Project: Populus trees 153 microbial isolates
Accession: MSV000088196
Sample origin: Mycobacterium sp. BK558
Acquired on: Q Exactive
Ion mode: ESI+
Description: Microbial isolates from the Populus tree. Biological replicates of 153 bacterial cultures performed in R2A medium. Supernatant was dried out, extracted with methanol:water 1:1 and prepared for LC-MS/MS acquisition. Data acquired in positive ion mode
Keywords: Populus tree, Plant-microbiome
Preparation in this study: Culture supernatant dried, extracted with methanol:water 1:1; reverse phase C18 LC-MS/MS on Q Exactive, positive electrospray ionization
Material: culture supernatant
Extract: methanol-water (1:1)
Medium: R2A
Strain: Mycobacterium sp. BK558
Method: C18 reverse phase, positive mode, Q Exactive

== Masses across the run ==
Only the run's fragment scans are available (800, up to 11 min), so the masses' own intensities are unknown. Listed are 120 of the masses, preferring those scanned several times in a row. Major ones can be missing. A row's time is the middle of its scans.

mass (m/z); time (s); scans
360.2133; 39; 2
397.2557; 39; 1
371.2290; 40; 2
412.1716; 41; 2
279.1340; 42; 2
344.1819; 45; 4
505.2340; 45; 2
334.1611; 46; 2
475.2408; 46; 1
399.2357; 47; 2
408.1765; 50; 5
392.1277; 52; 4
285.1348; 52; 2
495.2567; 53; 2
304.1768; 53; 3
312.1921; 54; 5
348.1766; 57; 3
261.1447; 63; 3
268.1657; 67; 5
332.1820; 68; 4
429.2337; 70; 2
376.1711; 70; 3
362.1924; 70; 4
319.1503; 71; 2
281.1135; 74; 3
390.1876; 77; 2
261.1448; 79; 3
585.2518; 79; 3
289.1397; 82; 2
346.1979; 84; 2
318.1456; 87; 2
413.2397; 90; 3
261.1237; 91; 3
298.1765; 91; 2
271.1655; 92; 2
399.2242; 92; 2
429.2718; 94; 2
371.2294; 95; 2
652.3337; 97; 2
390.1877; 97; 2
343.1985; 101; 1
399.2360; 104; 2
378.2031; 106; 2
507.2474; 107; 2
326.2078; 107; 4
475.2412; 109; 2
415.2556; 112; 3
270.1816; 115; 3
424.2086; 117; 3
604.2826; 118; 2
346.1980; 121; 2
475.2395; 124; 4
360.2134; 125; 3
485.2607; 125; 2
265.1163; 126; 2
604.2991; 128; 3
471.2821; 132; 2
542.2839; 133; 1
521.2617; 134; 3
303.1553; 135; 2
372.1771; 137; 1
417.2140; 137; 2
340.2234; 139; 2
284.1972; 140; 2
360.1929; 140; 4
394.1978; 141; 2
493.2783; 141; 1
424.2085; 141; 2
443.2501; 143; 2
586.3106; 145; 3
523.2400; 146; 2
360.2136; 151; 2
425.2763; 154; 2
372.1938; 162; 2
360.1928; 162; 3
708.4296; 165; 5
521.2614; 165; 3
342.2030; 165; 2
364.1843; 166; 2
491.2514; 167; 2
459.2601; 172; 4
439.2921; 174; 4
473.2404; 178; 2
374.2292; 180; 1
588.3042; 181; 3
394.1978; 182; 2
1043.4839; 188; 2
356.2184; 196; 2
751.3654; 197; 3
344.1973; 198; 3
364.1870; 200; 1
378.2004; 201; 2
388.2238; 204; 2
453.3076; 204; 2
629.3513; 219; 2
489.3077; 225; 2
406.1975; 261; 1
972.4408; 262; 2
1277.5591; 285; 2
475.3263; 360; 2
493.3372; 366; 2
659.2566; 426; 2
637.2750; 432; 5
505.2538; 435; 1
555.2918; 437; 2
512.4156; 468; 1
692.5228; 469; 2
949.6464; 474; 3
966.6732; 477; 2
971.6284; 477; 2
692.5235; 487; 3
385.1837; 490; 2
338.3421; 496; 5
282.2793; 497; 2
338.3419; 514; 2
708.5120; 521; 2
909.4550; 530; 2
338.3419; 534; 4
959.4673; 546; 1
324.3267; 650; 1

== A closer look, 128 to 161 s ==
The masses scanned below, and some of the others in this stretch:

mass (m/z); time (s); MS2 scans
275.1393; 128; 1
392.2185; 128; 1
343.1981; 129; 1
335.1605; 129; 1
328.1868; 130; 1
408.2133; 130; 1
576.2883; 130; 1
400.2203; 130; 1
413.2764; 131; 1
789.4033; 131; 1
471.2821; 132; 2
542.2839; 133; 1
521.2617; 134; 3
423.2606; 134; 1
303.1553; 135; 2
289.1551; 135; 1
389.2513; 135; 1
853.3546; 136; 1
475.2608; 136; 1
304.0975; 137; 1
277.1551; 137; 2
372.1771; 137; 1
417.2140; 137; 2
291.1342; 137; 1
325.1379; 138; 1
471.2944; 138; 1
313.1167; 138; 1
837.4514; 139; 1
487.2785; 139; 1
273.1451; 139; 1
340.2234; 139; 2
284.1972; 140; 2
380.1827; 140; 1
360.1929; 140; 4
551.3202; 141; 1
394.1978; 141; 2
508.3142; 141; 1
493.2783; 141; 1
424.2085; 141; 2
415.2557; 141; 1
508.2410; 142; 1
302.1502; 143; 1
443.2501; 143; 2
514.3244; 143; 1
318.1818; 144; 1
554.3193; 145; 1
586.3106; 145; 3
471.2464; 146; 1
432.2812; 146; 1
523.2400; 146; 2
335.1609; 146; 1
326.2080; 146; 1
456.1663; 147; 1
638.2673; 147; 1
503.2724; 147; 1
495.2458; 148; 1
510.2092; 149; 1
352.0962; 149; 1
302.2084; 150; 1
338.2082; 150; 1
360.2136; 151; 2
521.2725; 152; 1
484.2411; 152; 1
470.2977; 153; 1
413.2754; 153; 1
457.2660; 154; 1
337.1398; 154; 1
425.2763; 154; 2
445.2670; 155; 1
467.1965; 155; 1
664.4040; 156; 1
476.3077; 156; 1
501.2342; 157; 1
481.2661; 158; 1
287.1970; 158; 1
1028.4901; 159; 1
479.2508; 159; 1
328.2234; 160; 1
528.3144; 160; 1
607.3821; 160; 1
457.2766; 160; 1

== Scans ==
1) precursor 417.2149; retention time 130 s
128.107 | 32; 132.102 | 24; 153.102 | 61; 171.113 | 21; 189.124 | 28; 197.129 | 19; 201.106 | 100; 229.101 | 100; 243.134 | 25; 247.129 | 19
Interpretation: C18H33N4O5S+; most likely C18H32N4O5S as [M+H]+. No structure assigned. Confidence 0.80.
Candidates for C18H32N4O5S [M+H]+, with the chance of each: CSCCC(NC(=O)C1CCCN1)C(=O)NC(CC(C)C)C(=O)NCC(=O)O (in silico) 12%; something else 88%
Fragment ions: 128.107 C7H14NO+; 132.102 C6H14NO2+; 153.102 C8H13N2O+; 171.113 C8H15N2O2+; 189.124 C8H17N2O3+; 197.129 C10H17N2O2+; 201.106 C9H17N2OS+; 243.134 C11H19N2O4+ loss of C7H14N2OS; 247.129 C10H19N2O5+ loss of C8H14N2S

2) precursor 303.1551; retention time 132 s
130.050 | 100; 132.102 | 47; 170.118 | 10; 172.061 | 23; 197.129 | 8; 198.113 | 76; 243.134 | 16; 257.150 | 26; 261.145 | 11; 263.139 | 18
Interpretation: C13H23N2O6+; most likely C13H22N2O6 as [M+H]+. No structure assigned. Confidence 0.98.
Candidates for C13H22N2O6 [M+H]+, with the chance of each: CC(=O)NC(CCC(=O)NC(CC(C)C)C(=O)O)C(=O)O (in silico) 9%; CCC(C)C(NC(=O)CCC(NC(C)=O)C(=O)O)C(=O)O (in silico) 4%; something else 87%
Fragment ions: 130.050 C5H8NO3+ loss of C8H15NO3; 132.102 C6H14NO2+ loss of C7H9NO4; 170.118 C9H16NO2+ loss of C4H7NO4; 172.061 C7H10NO4+ loss of C6H13NO2; 197.129 C10H17N2O2+ loss of C3H6O4; 198.113 C10H16NO3+ loss of C3H7NO3; 243.134 C11H19N2O4+ loss of C2H4O2; 257.150 C12H21N2O4+ loss of CH2O2; 261.145 C11H21N2O5+ loss of C2H2O

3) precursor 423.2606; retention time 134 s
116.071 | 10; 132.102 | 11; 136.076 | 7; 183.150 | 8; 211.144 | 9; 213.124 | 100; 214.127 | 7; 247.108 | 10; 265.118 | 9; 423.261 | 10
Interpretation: C21H35N4O5+; most likely C21H34N4O5 as [M+H]+. No structure assigned. Confidence 0.97. Likely class: Polypeptides.
Fragment ions: 116.071 C5H10NO2+; 132.102 C6H14NO2+; 136.076 C8H10NO+; 183.150 C10H19N2O+; 211.144 C11H19N2O2+; 213.124 C10H17N2O3+; 247.108 C13H15N2O3+ loss of C8H20N2O2; 265.118 C13H17N2O4+ loss of C8H18N2O; 423.261 C21H35N4O5+ (precursor)

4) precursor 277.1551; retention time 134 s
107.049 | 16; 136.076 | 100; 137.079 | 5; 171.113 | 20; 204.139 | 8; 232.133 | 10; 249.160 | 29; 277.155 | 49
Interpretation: The ion is C15H21N2O3+. Confidence 1.00.
Fragment ions: 107.049 C7H7O+ loss of C8H14N2O2; 136.076 C8H10NO+ loss of C7H11NO2; 171.113 C8H15N2O2+ loss of C7H6O; 204.139 C13H18NO+ loss of C2H3NO2; 232.133 C14H18NO2+ loss of CH3NO; 249.160 C14H21N2O2+ loss of CO; 277.155 C15H21N2O3+ (precursor)

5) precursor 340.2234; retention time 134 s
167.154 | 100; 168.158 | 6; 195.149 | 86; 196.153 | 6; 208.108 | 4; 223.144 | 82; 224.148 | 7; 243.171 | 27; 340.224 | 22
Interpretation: Tentative composition C17H30N3O4+. Confidence 0.78.
Fragment ions: 167.154 C10H19N2+ loss of C7H11NO4; 195.149 C11H19N2O+ loss of C6H11NO3; 208.108 C10H14N3O2+ loss of C7H16O2; 223.144 C12H19N2O2+ loss of C5H11NO2; 243.171 C12H23N2O3+ loss of C5H7NO; 340.224 C17H30N3O4+ (precursor)

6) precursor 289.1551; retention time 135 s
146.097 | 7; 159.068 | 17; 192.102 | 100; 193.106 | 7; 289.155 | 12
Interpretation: Formula only (level 4): C16H20N2O3, [M+H]+.
Fragment ions: 146.097 C10H12N+ loss of C6H9NO3; 159.068 C10H9NO+•; 192.102 C11H14NO2+ loss of C5H7NO; 289.155 C16H21N2O3+ (precursor)

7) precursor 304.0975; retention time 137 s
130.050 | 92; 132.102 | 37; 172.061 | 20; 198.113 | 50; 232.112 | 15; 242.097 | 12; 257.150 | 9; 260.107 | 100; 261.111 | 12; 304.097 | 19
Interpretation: Neutral losses: CO2 to 260.107. By mass alone: 172.061 C7H10NO4+, 132.102 C6H14NO2+, 130.050 C5H8NO3+. No formula scored well. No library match.

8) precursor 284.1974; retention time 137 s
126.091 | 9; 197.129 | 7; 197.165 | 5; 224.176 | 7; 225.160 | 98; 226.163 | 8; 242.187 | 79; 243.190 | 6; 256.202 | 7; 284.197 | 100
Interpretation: C14H26N3O3+; most likely C14H25N3O3 as [M+H]+. No structure assigned. Confidence 0.72.
Candidates for C14H25N3O3 [M+H]+, with the chance of each: CC(=O)NCCCCC1NC(=O)C(CC(C)C)NC1=O (in silico) 13%; something else 87%
Fragment ions: 126.091 C7H12NO+ loss of C7H14N2O2; 197.129 C10H17N2O2+ loss of C4H9NO; 197.165 C11H21N2O+ loss of C3H5NO2; 224.176 C12H22N3O+ loss of C2H4O2; 225.160 C12H21N2O2+ loss of C2H5NO; 242.187 C12H24N3O2+ loss of C2H2O; 256.202 C13H26N3O2+ loss of CO; 284.197 C14H26N3O3+ (precursor)

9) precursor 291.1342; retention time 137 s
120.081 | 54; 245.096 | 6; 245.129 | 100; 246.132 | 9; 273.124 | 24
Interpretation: C15H19N2O4+; most likely C15H18N2O4 as [M+H]+. No structure assigned. Confidence 0.99. Likely class: Carboxylic acids and derivatives.
Candidates for C15H18N2O4 [M+H]+, with the chance of each: 4-[(5S)-5-benzyl-3,6-dioxopiperazin-2-yl]butanoic acid, O=C(O)CCCC1NC(=O)C(Cc2ccccc2)NC1=O 18%; something else 82%
Fragment ions: 120.081 C8H10N+ loss of C7H9NO4; 245.129 C14H17N2O2+ loss of CH2O2; 273.124 C15H17N2O3+ loss of H2O

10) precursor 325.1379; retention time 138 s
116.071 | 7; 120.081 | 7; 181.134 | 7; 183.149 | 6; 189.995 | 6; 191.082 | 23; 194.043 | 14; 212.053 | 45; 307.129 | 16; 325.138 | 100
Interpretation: Appears at about the same time as scan 2, and the two masses fit one molecule, C13H22N2O6, as [M+H]+ there and [M+Na]+ here. Going by this scan only: By mass alone: 120.081 C8H10N+, 116.071 C5H10NO2+. No formula scored well. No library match.

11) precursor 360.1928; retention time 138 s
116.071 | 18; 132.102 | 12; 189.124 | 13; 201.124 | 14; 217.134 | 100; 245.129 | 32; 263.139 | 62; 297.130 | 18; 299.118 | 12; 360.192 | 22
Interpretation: Tentatively Phe-Pro-Pro, NC(Cc1ccccc1)C(=O)N1CCCC1C(=O)N1CCCC1C(=O)O or a related isomer (C19H25N3O4, [M+H]+). Confidence 0.70.
Fragment ions: 116.071 C5H10NO2+; 132.102 C6H14NO2+; 189.124 C8H17N2O3+ loss of C11H9NO; 201.124 C9H17N2O3+ loss of C10H9NO; 217.134 C13H17N2O+ loss of C6H9NO3; 245.129 C14H17N2O2+ loss of C5H9NO2; 263.139 C14H19N2O3+ loss of C5H7NO; 360.192 C19H26N3O4+ (precursor)

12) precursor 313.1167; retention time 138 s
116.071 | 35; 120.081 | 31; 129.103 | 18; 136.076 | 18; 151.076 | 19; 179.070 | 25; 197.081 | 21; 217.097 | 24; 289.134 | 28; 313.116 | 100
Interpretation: Elutes with scan 9, and together they fit one molecule, C15H18N2O4, as [M+H]+ there and [M+Na]+ here. That would make the ion C15H18N2NaO4+.
Fragment ions: 116.071 C5H10NO2+ loss of C10H8NNaO2; 120.081 C8H10N+ loss of C7H8NNaO4; 136.076 C8H10NO+ loss of C7H8NNaO3; 151.076 C9H11O2+ loss of C6H7N2NaO2; 179.070 C10H11O3+ loss of C5H7N2NaO; 197.081 C10H13O4+ loss of C5H5N2Na; 217.097 C12H13N2O2+ loss of C3H5NaO2; 313.116 C15H18N2NaO4+ (precursor)

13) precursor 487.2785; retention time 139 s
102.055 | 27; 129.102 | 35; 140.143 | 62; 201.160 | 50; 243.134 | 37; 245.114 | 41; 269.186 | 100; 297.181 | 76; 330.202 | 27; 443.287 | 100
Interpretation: By mass alone: 140.143 C9H18N+, 102.055 C4H8NO2+. Ranked ion formulas (unconfirmed): C25H40N2NaO6+ 0.13. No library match.

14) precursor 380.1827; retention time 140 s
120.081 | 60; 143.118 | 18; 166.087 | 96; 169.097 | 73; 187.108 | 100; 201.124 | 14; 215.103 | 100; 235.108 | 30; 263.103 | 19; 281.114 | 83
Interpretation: C18H26N3O6+; most likely C18H25N3O6 as [M+H]+. No structure assigned. Confidence 0.99.
Candidates for C18H25N3O6 [M+H]+, with the chance of each: Val-Asp-Phe, CC(C)C(N)C(=O)NC(CC(=O)O)C(=O)NC(Cc1ccccc1)C(=O)O 43%; something else 57%
Fragment ions: 120.081 C8H10N+; 143.118 C7H15N2O+; 166.087 C9H12NO2+; 169.097 C8H13N2O2+; 187.108 C8H15N2O3+ loss of C10H11NO3; 201.124 C9H17N2O3+ loss of C9H9NO3; 215.103 C9H15N2O4+ loss of C9H11NO2; 235.108 C12H15N2O3+ loss of C6H11NO3; 263.103 C13H15N2O4+ loss of C5H11NO2; 281.114 C13H17N2O5+ loss of C5H9NO

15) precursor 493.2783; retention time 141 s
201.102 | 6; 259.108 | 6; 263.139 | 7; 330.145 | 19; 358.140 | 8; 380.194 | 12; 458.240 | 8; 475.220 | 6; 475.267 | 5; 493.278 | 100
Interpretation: C23H37N6O6+; most likely C23H36N6O6 as [M+H]+. No structure assigned. Confidence 0.90.
Fragment ions: 201.102 C12H13N2O+; 259.108 C14H15N2O3+; 263.139 C14H19N2O3+; 330.145 C17H20N3O4+ loss of C6H17N3O2; 380.194 C17H26N5O5+ loss of C6H11NO; 458.240 C23H32N5O5+ loss of H2O + NH3; 475.267 C23H35N6O5+ loss of H2O; 493.278 C23H37N6O6+ (precursor)

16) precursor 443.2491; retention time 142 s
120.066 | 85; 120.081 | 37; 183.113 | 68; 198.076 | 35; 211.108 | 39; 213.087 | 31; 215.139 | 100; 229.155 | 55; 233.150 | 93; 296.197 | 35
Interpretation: C20H35N4O7+; most likely C20H34N4O7 as [M+H]+. No structure assigned. Confidence 0.93.
Fragment ions: 120.066 C4H10NO3+; 120.081 C8H10N+; 183.113 C9H15N2O2+; 198.076 C9H12NO4+; 211.108 C10H15N2O3+; 213.087 C9H13N2O4+; 215.139 C10H19N2O3+; 229.155 C11H21N2O3+; 233.150 C10H21N2O4+; 296.197 C15H26N3O3+ loss of C5H9NO4

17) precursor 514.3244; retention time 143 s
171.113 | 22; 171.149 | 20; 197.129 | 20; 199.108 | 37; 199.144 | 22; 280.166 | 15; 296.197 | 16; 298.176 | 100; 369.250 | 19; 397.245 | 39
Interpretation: C24H44N5O7+; most likely C24H43N5O7 as [M+H]+. No structure assigned. Confidence 1.00.
Candidates for C24H43N5O7 [M+H]+, with the chance of each: CC(C)C(NC(=O)C(NC(=O)C(NC(=O)C1CCCN1C(=O)C(N)C(C)O)C(C)C)C(C)C)C(=O)O (in silico) 11%; something else 89%
Fragment ions: 171.113 C8H15N2O2+; 171.149 C9H19N2O+; 197.129 C10H17N2O2+; 199.108 C9H15N2O3+; 199.144 C10H19N2O2+; 280.166 C14H22N3O3+; 296.197 C15H26N3O3+; 298.176 C14H24N3O4+; 369.250 C18H33N4O4+ loss of C6H11NO3; 397.245 C19H33N4O5+ loss of C5H11NO2

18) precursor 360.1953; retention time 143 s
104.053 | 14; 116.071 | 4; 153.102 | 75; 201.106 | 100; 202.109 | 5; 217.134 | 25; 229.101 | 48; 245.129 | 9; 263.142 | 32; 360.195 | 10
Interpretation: C16H30N3O4S+; most likely C16H29N3O4S as [M+H]+. No structure assigned. Confidence 0.86.
Fragment ions: 104.053 C4H10NS+; 116.071 C5H10NO2+; 153.102 C8H13N2O+; 201.106 C9H17N2OS+ loss of C7H13NO3; 217.134 C13H17N2O+; 229.101 C10H17N2O2S+ loss of C6H13NO2; 245.129 C14H17N2O2+; 263.142 C11H23N2O3S+ loss of C5H7NO; 360.195 C16H30N3O4S+ (precursor)

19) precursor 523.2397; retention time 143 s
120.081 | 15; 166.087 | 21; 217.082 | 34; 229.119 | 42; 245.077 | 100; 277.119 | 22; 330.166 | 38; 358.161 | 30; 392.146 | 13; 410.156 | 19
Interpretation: C24H35N4O9+; most likely C24H34N4O9 as [M+H]+. No structure assigned. Confidence 1.00.
Fragment ions: 120.081 C8H10N+; 166.087 C9H12NO2+; 217.082 C8H13N2O5+; 229.119 C10H17N2O4+; 245.077 C9H13N2O6+; 277.119 C14H17N2O4+; 330.166 C14H24N3O6+ loss of C10H11NO3; 358.161 C15H24N3O7+ loss of C9H11NO2; 392.146 C18H22N3O7+ loss of C6H13NO2; 410.156 C18H24N3O8+ loss of C6H11NO

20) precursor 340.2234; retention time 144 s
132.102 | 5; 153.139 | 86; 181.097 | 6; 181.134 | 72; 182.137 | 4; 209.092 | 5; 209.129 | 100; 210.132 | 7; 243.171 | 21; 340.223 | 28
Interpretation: C17H30N3O4+; most likely C17H29N3O4 as [M+H]+. No structure assigned. Confidence 0.98.
Fragment ions: 132.102 C6H14NO2+; 153.139 C9H17N2+ loss of C8H13NO4; 181.097 C9H13N2O2+ loss of C8H17NO2; 181.134 C10H17N2O+ loss of C7H13NO3; 209.092 C10H13N2O3+ loss of C7H17NO; 209.129 C11H17N2O2+ loss of C6H13NO2; 243.171 C12H23N2O3+ loss of C5H7NO; 340.223 C17H30N3O4+ (precursor)

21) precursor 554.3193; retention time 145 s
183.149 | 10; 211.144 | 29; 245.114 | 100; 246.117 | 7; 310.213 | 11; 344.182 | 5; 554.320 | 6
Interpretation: C26H44N5O8+; most likely C26H43N5O8 as [M+H]+. No structure assigned. Confidence 0.97.
Candidates for C26H43N5O8 [M+H]+, with the chance of each: CC(C)CC(N)C(=O)N1CCCC1C(=O)NC(C(=O)N1CCCC1C(=O)NC(CCC(=O)O)C(=O)O)C(C)C (in silico) 9%; CCC(C)C(N)C(=O)N1CCCC1C(=O)NC(C(=O)N1CCCC1C(=O)NC(CCC(=O)O)C(=O)O)C(C)C (in silico) 3%; something else 88%
Fragment ions: 183.149 C10H19N2O+; 211.144 C11H19N2O2+; 245.114 C10H17N2O5+; 310.213 C16H28N3O3+; 344.182 C15H26N3O6+; 554.320 C26H44N5O8+ (precursor)

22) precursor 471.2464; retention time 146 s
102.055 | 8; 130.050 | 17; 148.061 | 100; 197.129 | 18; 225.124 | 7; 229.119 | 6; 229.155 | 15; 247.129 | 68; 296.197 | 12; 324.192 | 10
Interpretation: C21H35N4O8+; most likely C21H34N4O8 as [M+H]+. No structure assigned. Confidence 0.97.
Fragment ions: 102.055 C4H8NO2+; 130.050 C5H8NO3+; 148.061 C5H10NO4+; 197.129 C10H17N2O2+; 225.124 C11H17N2O3+; 229.119 C10H17N2O4+; 229.155 C11H21N2O3+; 247.129 C10H19N2O5+; 296.197 C15H26N3O3+ loss of C6H9NO5; 324.192 C16H26N3O4+ loss of C5H9NO4

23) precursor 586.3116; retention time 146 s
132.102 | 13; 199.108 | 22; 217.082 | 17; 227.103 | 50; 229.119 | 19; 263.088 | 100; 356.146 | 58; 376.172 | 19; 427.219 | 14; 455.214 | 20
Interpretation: C26H44N5O10+; most likely C26H43N5O10 as [M+H]+. No structure assigned. Confidence 0.84.
Fragment ions: 132.102 C6H14NO2+; 199.108 C9H15N2O3+; 217.082 C8H13N2O5+; 227.103 C10H15N2O4+; 229.119 C10H17N2O4+; 263.088 C9H15N2O7+; 356.146 C15H22N3O7+; 376.172 C15H26N3O8+; 427.219 C19H31N4O7+ loss of C7H13NO3; 455.214 C20H31N4O8+ loss of C6H13NO2

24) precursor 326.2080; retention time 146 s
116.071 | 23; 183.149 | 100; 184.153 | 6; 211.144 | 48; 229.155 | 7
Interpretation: C16H28N3O4+; most likely C16H27N3O4 as [M+H]+. No structure assigned. Confidence 0.99.
Candidates for C16H27N3O4 [M+H]+, with the chance of each: Pro-Ile-Pro, CCC(C)C(NC(=O)C1CCCN1)C(=O)N1CCCC1C(=O)O 47%; Pro-Leu-Pro, CC(C)CC(NC(=O)C1CCCN1)C(=O)N1CCCC1C(=O)O 14%; something else 39%
Fragment ions: 116.071 C5H10NO2+; 183.149 C10H19N2O+ loss of C6H9NO3; 211.144 C11H19N2O2+ loss of C5H9NO2; 229.155 C11H21N2O3+ loss of C5H7NO

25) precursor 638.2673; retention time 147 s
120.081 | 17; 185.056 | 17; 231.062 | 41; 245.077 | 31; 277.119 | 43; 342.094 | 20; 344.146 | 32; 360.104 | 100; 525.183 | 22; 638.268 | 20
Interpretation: C28H40N5O12+; most likely C28H39N5O12 as [M+H]+. No structure assigned. Confidence 1.00.
Fragment ions: 120.081 C8H10N+; 185.056 C7H9N2O4+; 231.062 C8H11N2O6+; 245.077 C9H13N2O6+; 277.119 C14H17N2O4+; 342.094 C13H16N3O8+; 344.146 C14H22N3O7+; 360.104 C13H18N3O9+; 525.183 C22H29N4O11+ loss of C6H11NO; 638.268 C28H40N5O12+ (precursor)

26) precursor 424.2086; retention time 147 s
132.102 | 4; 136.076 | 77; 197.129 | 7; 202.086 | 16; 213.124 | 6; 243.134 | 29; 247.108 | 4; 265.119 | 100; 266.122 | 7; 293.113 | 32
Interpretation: Tentatively Tyr-Leu-Glu, CC(C)CC(NC(=O)C(N)Cc1ccc(O)cc1)C(=O)NC(CCC(=O)O)C(=O)O or a related isomer (C20H29N3O7, [M+H]+). Confidence 0.51.
Fragment ions: 132.102 C6H14NO2+; 136.076 C8H10NO+; 197.129 C10H17N2O2+; 202.086 C12H12NO2+; 213.124 C10H17N2O3+; 243.134 C11H19N2O4+ loss of C9H11NO3; 247.108 C13H15N2O3+ loss of C7H15NO4; 265.119 C13H17N2O4+ loss of C7H13NO3; 293.113 C14H17N2O5+ loss of C6H13NO2

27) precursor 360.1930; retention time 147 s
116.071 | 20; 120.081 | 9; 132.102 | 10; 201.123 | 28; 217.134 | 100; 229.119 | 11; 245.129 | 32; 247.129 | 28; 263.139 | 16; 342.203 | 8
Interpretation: Probably not a sample metabolite as such: calcium adduct ion, CaC15H32N2O5+. Confidence 0.52.

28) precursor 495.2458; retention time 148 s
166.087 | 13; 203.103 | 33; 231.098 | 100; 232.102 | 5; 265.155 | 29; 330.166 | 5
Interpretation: C23H35N4O8+; most likely C23H34N4O8 as [M+H]+. No structure assigned. Confidence 1.00.
Candidates for C23H34N4O8 [M+H]+, with the chance of each: CC(C)C(NC(=O)C(CCC(=O)O)NC(=O)C(N)C(C)O)C(=O)NC(Cc1ccccc1)C(=O)O (in silico) 17%; something else 83%
Fragment ions: 166.087 C9H12NO2+; 203.103 C8H15N2O4+; 231.098 C9H15N2O5+; 265.155 C14H21N2O3+; 330.166 C14H24N3O6+ loss of C9H11NO2

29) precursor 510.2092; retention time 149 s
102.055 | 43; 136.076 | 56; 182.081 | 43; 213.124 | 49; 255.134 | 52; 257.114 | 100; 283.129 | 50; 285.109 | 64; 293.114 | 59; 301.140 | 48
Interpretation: By mass alone: 136.076 C8H10NO+, 102.055 C4H8NO2+. Often a marker: 136.076 (tyrosine immonium); isomers are possible. Ranked ion formulas (unconfirmed): C23H32N3O10+ 0.31. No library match.

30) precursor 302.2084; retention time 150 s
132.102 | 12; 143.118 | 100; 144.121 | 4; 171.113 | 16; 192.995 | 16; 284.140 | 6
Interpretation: C14H28N3O4+; most likely C14H27N3O4 as [M+H]+. No structure assigned. Confidence 0.97.
Candidates for C14H27N3O4 [M+H]+, with the chance of each: Gly-Leu-Leu, CC(C)CC(NC(=O)C(CC(C)C)NC(=O)CN)C(=O)O 7%; Gly-Leu-Ile, CCC(C)C(NC(=O)C(CC(C)C)NC(=O)CN)C(=O)O 6%; CC(C)CC(N)C(=O)NCC(=O)NC(CC(C)C)C(=O)O 5%; something else 82%
Fragment ions: 132.102 C6H14NO2+ loss of C8H14N2O2; 143.118 C7H15N2O+ loss of C7H13NO3; 171.113 C8H15N2O2+ loss of C6H13NO2

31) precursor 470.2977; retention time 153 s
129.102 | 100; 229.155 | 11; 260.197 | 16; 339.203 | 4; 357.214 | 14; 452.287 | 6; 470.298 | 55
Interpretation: The ion is C22H40N5O6+. Confidence 0.91.
Fragment ions: 229.155 C11H21N2O3+; 260.197 C12H26N3O3+; 339.203 C16H27N4O4+ loss of C6H13NO2; 357.214 C16H29N4O5+ loss of C6H11NO; 452.287 C22H38N5O5+ loss of H2O; 470.298 C22H40N5O6+ (precursor)

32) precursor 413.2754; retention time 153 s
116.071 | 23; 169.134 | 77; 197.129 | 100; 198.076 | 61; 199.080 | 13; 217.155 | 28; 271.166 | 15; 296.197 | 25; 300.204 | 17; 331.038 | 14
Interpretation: C20H37N4O5+; most likely C20H36N4O5 as [M+H]+. No structure assigned. Confidence 0.96.
Fragment ions: 116.071 C5H10NO2+; 169.134 C9H17N2O+; 197.129 C10H17N2O2+; 198.076 C9H12NO4+; 217.155 C10H21N2O3+ loss of C10H16N2O2; 271.166 C13H23N2O4+ loss of C7H14N2O; 296.197 C15H26N3O3+ loss of C5H11NO2

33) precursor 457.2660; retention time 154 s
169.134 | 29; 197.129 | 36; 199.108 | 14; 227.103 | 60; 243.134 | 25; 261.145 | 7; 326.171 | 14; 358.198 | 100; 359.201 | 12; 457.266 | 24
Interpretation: C21H37N4O7+; most likely C21H36N4O7 as [M+H]+. No structure assigned. Confidence 0.99.
Fragment ions: 169.134 C9H17N2O+; 197.129 C10H17N2O2+; 199.108 C9H15N2O3+; 227.103 C10H15N2O4+; 243.134 C11H19N2O4+; 261.145 C11H21N2O5+ loss of C10H16N2O2; 326.171 C15H24N3O5+ loss of C6H13NO2; 358.198 C16H28N3O6+ loss of C5H9NO; 457.266 C21H37N4O7+ (precursor)

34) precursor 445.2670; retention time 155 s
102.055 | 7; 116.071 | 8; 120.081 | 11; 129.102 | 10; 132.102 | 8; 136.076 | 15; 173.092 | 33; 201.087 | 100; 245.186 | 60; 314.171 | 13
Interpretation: C20H37N4O7+; most likely C20H36N4O7 as [M+H]+. No structure assigned. Confidence 0.97. Likely class: Polypeptides.
Fragment ions: 102.055 C4H8NO2+; 116.071 C5H10NO2+; 120.081 C8H10N+; 132.102 C6H14NO2+; 136.076 C8H10NO+; 173.092 C7H13N2O3+; 201.087 C8H13N2O4+; 245.186 C12H25N2O3+; 314.171 C14H24N3O5+ loss of C6H13NO2

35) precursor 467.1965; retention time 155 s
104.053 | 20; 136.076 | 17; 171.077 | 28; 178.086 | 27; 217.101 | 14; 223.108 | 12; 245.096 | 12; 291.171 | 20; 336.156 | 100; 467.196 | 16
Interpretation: C21H31N4O6S+; most likely C21H30N4O6S as [M+H]+. No structure assigned. Confidence 0.98.
Candidates for C21H30N4O6S [M+H]+, with the chance of each: CSCCC(N)C(=O)N1CC(O)CC1C(=O)NCC(=O)NC(Cc1ccccc1)C(=O)O (in silico) 17%; something else 83%
Fragment ions: 104.053 C4H10NS+; 136.076 C8H10NO+; 171.077 C7H11N2O3+; 178.086 C10H12NO2+; 223.108 C11H15N2O3+; 291.171 C16H23N2O3+ loss of C5H8N2O3S; 336.156 C16H22N3O5+ loss of C5H9NOS; 467.196 C21H31N4O6S+ (precursor)

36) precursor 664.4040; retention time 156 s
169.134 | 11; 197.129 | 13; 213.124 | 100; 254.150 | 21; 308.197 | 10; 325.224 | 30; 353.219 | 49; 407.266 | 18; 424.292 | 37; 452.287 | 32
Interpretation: C32H54N7O8+; most likely C32H53N7O8 as [M+H]+. No structure assigned. Confidence 0.97.
Fragment ions: 169.134 C9H17N2O+; 197.129 C10H17N2O2+; 213.124 C10H17N2O3+; 254.150 C12H20N3O3+; 308.197 C16H26N3O3+; 325.224 C16H29N4O3+; 353.219 C17H29N4O4+; 452.287 C22H38N5O5+

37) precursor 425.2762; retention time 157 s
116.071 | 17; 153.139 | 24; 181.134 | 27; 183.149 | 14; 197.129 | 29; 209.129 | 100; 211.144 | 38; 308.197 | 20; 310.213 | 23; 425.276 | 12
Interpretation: C21H37N4O5+; most likely C21H36N4O5 as [M+H]+. No structure assigned. Confidence 0.93.
Fragment ions: 116.071 C5H10NO2+; 153.139 C9H17N2+; 181.134 C10H17N2O+; 183.149 C10H19N2O+; 197.129 C10H17N2O2+; 209.129 C11H17N2O2+; 211.144 C11H19N2O2+; 308.197 C16H26N3O3+ loss of C5H11NO2; 310.213 C16H28N3O3+ loss of C5H9NO2; 425.276 C21H37N4O5+ (precursor)

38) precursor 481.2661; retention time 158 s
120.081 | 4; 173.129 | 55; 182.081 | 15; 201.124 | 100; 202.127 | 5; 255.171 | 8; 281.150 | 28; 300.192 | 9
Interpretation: C23H37N4O7+; most likely C23H36N4O7 as [M+H]+. No structure assigned. Confidence 1.00.
Candidates for C23H36N4O7 [M+H]+, with the chance of each: CCC(C)C(NC(=O)C(N)CO)C(=O)NC(C(=O)NC(Cc1ccc(O)cc1)C(=O)O)C(C)C (in silico) 6%; CC(C)CC(NC(=O)C(N)CO)C(=O)NC(C(=O)NC(Cc1ccc(O)cc1)C(=O)O)C(C)C (in silico) 4%; something else 90%
Fragment ions: 120.081 C8H10N+; 173.129 C8H17N2O2+; 182.081 C9H12NO3+; 201.124 C9H17N2O3+; 255.171 C13H23N2O3+; 281.150 C14H21N2O4+; 300.192 C14H26N3O4+ loss of C9H11NO3

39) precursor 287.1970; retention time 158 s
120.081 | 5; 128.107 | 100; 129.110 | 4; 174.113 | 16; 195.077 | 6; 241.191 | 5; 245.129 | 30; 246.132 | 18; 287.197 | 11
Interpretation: C14H27N2O4+; most likely C14H26N2O4 as [M+H]+. No structure assigned. Confidence 0.98.
Fragment ions: 120.081 C8H10N+; 128.107 C7H14NO+ loss of C7H13NO3; 174.113 C8H16NO3+ loss of C6H11NO; 241.191 C13H25N2O2+ loss of CH2O2; 287.197 C14H27N2O4+ (precursor)

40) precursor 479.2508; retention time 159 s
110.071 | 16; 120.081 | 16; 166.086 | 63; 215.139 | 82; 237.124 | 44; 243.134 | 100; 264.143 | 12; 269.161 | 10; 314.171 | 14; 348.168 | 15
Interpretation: C23H35N4O7+; most likely C23H34N4O7 as [M+H]+. No structure assigned. Confidence 0.99.
Fragment ions: 110.071 C5H8N3+; 120.081 C8H10N+; 166.086 C9H12NO2+; 215.139 C10H19N2O3+; 237.124 C12H17N2O3+; 243.134 C11H19N2O4+; 269.161 C12H21N4O3+; 314.171 C14H24N3O5+ loss of C9H11NO2; 348.168 C18H24N2O5+•

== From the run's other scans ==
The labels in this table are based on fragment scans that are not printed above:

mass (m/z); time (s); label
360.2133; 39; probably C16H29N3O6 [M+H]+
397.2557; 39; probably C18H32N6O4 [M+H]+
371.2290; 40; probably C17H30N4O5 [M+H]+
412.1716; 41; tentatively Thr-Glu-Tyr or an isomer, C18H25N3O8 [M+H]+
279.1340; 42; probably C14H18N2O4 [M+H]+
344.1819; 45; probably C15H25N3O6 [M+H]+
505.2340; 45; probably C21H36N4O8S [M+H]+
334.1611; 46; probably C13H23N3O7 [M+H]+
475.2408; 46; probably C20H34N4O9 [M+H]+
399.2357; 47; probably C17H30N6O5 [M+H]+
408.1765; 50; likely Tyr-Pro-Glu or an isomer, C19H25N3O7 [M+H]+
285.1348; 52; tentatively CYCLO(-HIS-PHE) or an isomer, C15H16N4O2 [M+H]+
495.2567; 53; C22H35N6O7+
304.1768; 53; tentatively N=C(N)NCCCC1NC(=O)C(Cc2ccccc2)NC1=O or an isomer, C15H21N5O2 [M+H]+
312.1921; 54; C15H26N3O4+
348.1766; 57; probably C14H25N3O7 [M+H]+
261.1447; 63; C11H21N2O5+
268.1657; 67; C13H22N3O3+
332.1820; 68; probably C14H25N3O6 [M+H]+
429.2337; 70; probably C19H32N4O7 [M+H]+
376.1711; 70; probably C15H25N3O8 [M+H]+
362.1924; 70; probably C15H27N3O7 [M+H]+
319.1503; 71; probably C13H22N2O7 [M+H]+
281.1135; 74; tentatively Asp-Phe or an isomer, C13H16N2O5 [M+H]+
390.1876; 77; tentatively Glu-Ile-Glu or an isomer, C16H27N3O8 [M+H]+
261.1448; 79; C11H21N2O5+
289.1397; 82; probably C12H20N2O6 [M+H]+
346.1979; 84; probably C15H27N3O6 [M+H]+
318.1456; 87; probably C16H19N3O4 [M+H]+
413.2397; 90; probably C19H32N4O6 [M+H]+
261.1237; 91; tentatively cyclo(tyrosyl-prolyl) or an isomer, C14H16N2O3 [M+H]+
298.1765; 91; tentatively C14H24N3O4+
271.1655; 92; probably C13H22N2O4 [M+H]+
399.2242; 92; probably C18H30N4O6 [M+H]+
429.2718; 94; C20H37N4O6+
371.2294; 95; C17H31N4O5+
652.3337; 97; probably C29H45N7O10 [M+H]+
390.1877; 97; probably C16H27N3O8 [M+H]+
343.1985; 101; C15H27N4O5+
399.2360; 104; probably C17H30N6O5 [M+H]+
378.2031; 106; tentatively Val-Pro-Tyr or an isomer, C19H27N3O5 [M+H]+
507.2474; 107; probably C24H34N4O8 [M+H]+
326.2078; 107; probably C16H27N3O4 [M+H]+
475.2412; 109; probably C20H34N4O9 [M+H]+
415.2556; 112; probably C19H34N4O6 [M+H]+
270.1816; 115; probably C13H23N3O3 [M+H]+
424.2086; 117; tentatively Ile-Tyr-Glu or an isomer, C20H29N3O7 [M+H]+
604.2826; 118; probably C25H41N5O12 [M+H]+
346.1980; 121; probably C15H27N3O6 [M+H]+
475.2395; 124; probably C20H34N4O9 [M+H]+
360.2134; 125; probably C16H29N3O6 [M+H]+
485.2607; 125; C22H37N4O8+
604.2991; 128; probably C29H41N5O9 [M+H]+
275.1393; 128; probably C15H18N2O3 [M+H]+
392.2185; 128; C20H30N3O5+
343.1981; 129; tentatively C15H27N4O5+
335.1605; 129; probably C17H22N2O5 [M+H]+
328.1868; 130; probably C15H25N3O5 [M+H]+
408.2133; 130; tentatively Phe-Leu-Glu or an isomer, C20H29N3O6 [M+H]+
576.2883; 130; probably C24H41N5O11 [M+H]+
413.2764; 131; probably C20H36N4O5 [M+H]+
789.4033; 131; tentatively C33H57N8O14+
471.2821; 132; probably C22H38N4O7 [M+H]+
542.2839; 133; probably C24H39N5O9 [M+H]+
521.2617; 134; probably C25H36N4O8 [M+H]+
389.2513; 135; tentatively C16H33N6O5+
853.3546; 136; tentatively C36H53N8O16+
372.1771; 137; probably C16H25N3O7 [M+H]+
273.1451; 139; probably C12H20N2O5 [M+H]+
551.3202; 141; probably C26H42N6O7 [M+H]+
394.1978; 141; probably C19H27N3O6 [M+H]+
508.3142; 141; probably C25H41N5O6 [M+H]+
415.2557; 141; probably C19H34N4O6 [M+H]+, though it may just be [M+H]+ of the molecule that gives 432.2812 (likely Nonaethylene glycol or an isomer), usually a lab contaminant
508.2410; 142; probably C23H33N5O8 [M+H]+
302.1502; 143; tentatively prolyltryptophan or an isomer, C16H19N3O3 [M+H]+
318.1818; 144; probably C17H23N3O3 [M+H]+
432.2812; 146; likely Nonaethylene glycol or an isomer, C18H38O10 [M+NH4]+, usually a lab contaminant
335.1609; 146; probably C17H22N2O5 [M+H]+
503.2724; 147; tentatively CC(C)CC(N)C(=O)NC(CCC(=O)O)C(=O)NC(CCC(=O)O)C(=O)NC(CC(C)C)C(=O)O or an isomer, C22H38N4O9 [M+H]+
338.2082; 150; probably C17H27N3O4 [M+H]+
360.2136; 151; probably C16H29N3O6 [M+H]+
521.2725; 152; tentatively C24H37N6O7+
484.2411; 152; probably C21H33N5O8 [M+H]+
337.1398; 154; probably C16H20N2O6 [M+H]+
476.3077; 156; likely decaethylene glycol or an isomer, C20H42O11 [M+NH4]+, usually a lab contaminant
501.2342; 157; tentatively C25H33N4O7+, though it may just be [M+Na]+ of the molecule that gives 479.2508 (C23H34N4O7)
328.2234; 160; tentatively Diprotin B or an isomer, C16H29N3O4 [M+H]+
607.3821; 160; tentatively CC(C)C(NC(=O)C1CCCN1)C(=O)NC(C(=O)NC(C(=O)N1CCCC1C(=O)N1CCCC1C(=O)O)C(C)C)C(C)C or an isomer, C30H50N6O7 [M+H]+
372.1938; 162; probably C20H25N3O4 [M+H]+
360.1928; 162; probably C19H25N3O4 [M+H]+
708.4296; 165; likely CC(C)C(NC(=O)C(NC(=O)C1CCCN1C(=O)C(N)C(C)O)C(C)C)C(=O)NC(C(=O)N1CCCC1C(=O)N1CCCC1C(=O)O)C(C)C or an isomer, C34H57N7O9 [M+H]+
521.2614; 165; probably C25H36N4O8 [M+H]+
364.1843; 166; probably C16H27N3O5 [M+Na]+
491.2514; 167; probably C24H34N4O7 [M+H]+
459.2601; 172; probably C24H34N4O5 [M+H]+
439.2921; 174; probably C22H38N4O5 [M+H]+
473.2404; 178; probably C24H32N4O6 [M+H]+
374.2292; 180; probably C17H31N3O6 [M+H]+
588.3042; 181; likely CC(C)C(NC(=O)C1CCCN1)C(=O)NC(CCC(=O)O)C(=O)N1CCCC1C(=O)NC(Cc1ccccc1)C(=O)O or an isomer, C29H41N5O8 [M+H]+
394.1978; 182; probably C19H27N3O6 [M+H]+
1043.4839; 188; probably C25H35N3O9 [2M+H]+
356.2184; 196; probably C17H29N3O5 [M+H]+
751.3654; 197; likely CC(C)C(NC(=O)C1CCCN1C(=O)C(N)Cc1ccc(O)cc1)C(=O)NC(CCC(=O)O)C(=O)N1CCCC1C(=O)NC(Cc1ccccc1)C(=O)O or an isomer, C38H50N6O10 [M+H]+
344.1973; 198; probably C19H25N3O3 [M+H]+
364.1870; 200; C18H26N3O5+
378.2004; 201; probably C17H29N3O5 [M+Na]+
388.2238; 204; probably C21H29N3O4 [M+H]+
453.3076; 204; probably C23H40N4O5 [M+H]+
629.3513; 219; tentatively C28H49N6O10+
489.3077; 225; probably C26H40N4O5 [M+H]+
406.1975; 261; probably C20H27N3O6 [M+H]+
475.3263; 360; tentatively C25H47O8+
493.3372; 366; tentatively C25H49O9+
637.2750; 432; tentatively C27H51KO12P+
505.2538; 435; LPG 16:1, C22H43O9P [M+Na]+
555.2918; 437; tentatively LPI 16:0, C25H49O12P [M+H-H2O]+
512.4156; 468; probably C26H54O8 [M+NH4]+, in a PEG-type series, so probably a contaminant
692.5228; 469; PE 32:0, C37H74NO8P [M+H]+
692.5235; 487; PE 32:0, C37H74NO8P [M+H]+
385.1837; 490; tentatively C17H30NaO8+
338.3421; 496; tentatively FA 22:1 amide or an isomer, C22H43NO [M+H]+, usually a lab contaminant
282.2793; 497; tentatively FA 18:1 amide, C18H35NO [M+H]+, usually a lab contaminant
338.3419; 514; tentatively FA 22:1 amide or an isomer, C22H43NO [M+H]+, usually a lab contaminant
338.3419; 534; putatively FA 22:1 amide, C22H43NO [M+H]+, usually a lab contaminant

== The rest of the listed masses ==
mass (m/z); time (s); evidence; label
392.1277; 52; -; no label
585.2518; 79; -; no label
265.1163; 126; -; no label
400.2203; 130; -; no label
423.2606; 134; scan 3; probably C21H34N4O5 [M+H]+
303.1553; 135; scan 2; probably C13H22N2O6 [M+H]+
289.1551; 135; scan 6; probably C16H20N2O3 [M+H]+
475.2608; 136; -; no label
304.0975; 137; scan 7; no label
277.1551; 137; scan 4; C15H21N2O3+
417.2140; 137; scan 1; probably C18H32N4O5S [M+H]+
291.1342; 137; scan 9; probably C15H18N2O4 [M+H]+
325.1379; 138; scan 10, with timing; probably [M+Na]+ of the molecule that gives 303.1553 (C13H22N2O6)
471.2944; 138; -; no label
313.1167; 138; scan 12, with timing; probably [M+Na]+ of the molecule that gives 291.1342 (C15H18N2O4)
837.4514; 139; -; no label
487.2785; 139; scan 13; no label
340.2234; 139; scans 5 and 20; probably C17H29N3O4 [M+H]+
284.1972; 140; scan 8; probably C14H25N3O3 [M+H]+
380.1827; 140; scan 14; probably C18H25N3O6 [M+H]+
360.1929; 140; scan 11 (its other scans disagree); tentatively Phe-Pro-Pro or an isomer, C19H25N3O4 [M+H]+
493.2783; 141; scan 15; probably C23H36N6O6 [M+H]+
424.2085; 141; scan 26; tentatively Tyr-Leu-Glu or an isomer, C20H29N3O7 [M+H]+
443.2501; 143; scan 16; probably C20H34N4O7 [M+H]+
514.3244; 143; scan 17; probably C24H43N5O7 [M+H]+
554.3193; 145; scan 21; probably C26H43N5O8 [M+H]+
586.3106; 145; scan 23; probably C26H43N5O10 [M+H]+
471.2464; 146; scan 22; probably C21H34N4O8 [M+H]+
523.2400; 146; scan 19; probably C24H34N4O9 [M+H]+
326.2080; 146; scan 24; probably C16H27N3O4 [M+H]+
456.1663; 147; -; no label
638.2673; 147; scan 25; probably C28H39N5O12 [M+H]+
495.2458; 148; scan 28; probably C23H34N4O8 [M+H]+
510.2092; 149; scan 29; no label
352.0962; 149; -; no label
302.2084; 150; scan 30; probably C14H27N3O4 [M+H]+
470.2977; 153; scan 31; C22H40N5O6+
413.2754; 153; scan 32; probably C20H36N4O5 [M+H]+
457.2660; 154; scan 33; probably C21H36N4O7 [M+H]+
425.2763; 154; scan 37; probably C21H36N4O5 [M+H]+
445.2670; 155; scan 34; probably C20H36N4O7 [M+H]+
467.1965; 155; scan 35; probably C21H30N4O6S [M+H]+
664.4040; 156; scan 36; probably C32H53N7O8 [M+H]+
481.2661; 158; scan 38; probably C23H36N4O7 [M+H]+
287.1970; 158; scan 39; probably C14H26N2O4 [M+H]+
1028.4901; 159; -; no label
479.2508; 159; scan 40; probably C23H34N4O7 [M+H]+
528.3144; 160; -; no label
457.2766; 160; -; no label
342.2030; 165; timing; probably [M+H]+ of the molecule that gives 364.1843 (C16H27N3O5)
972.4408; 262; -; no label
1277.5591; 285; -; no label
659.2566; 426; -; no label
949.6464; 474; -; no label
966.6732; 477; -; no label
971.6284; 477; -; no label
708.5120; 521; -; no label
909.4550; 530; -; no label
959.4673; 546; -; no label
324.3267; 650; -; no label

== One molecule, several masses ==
- At 135 s, 2 masses probably come from one molecule, C13H22N2O6: 303.1553 [M+H]+ and 325.1379 [M+Na]+.
- At 137 s, 2 masses probably come from one molecule, C15H18N2O4: 291.1342 [M+H]+ and 313.1167 [M+Na]+.
- At 166 s, 2 masses probably come from one molecule, C16H27N3O5: 364.1843 [M+Na]+ and 342.2030 [M+H]+.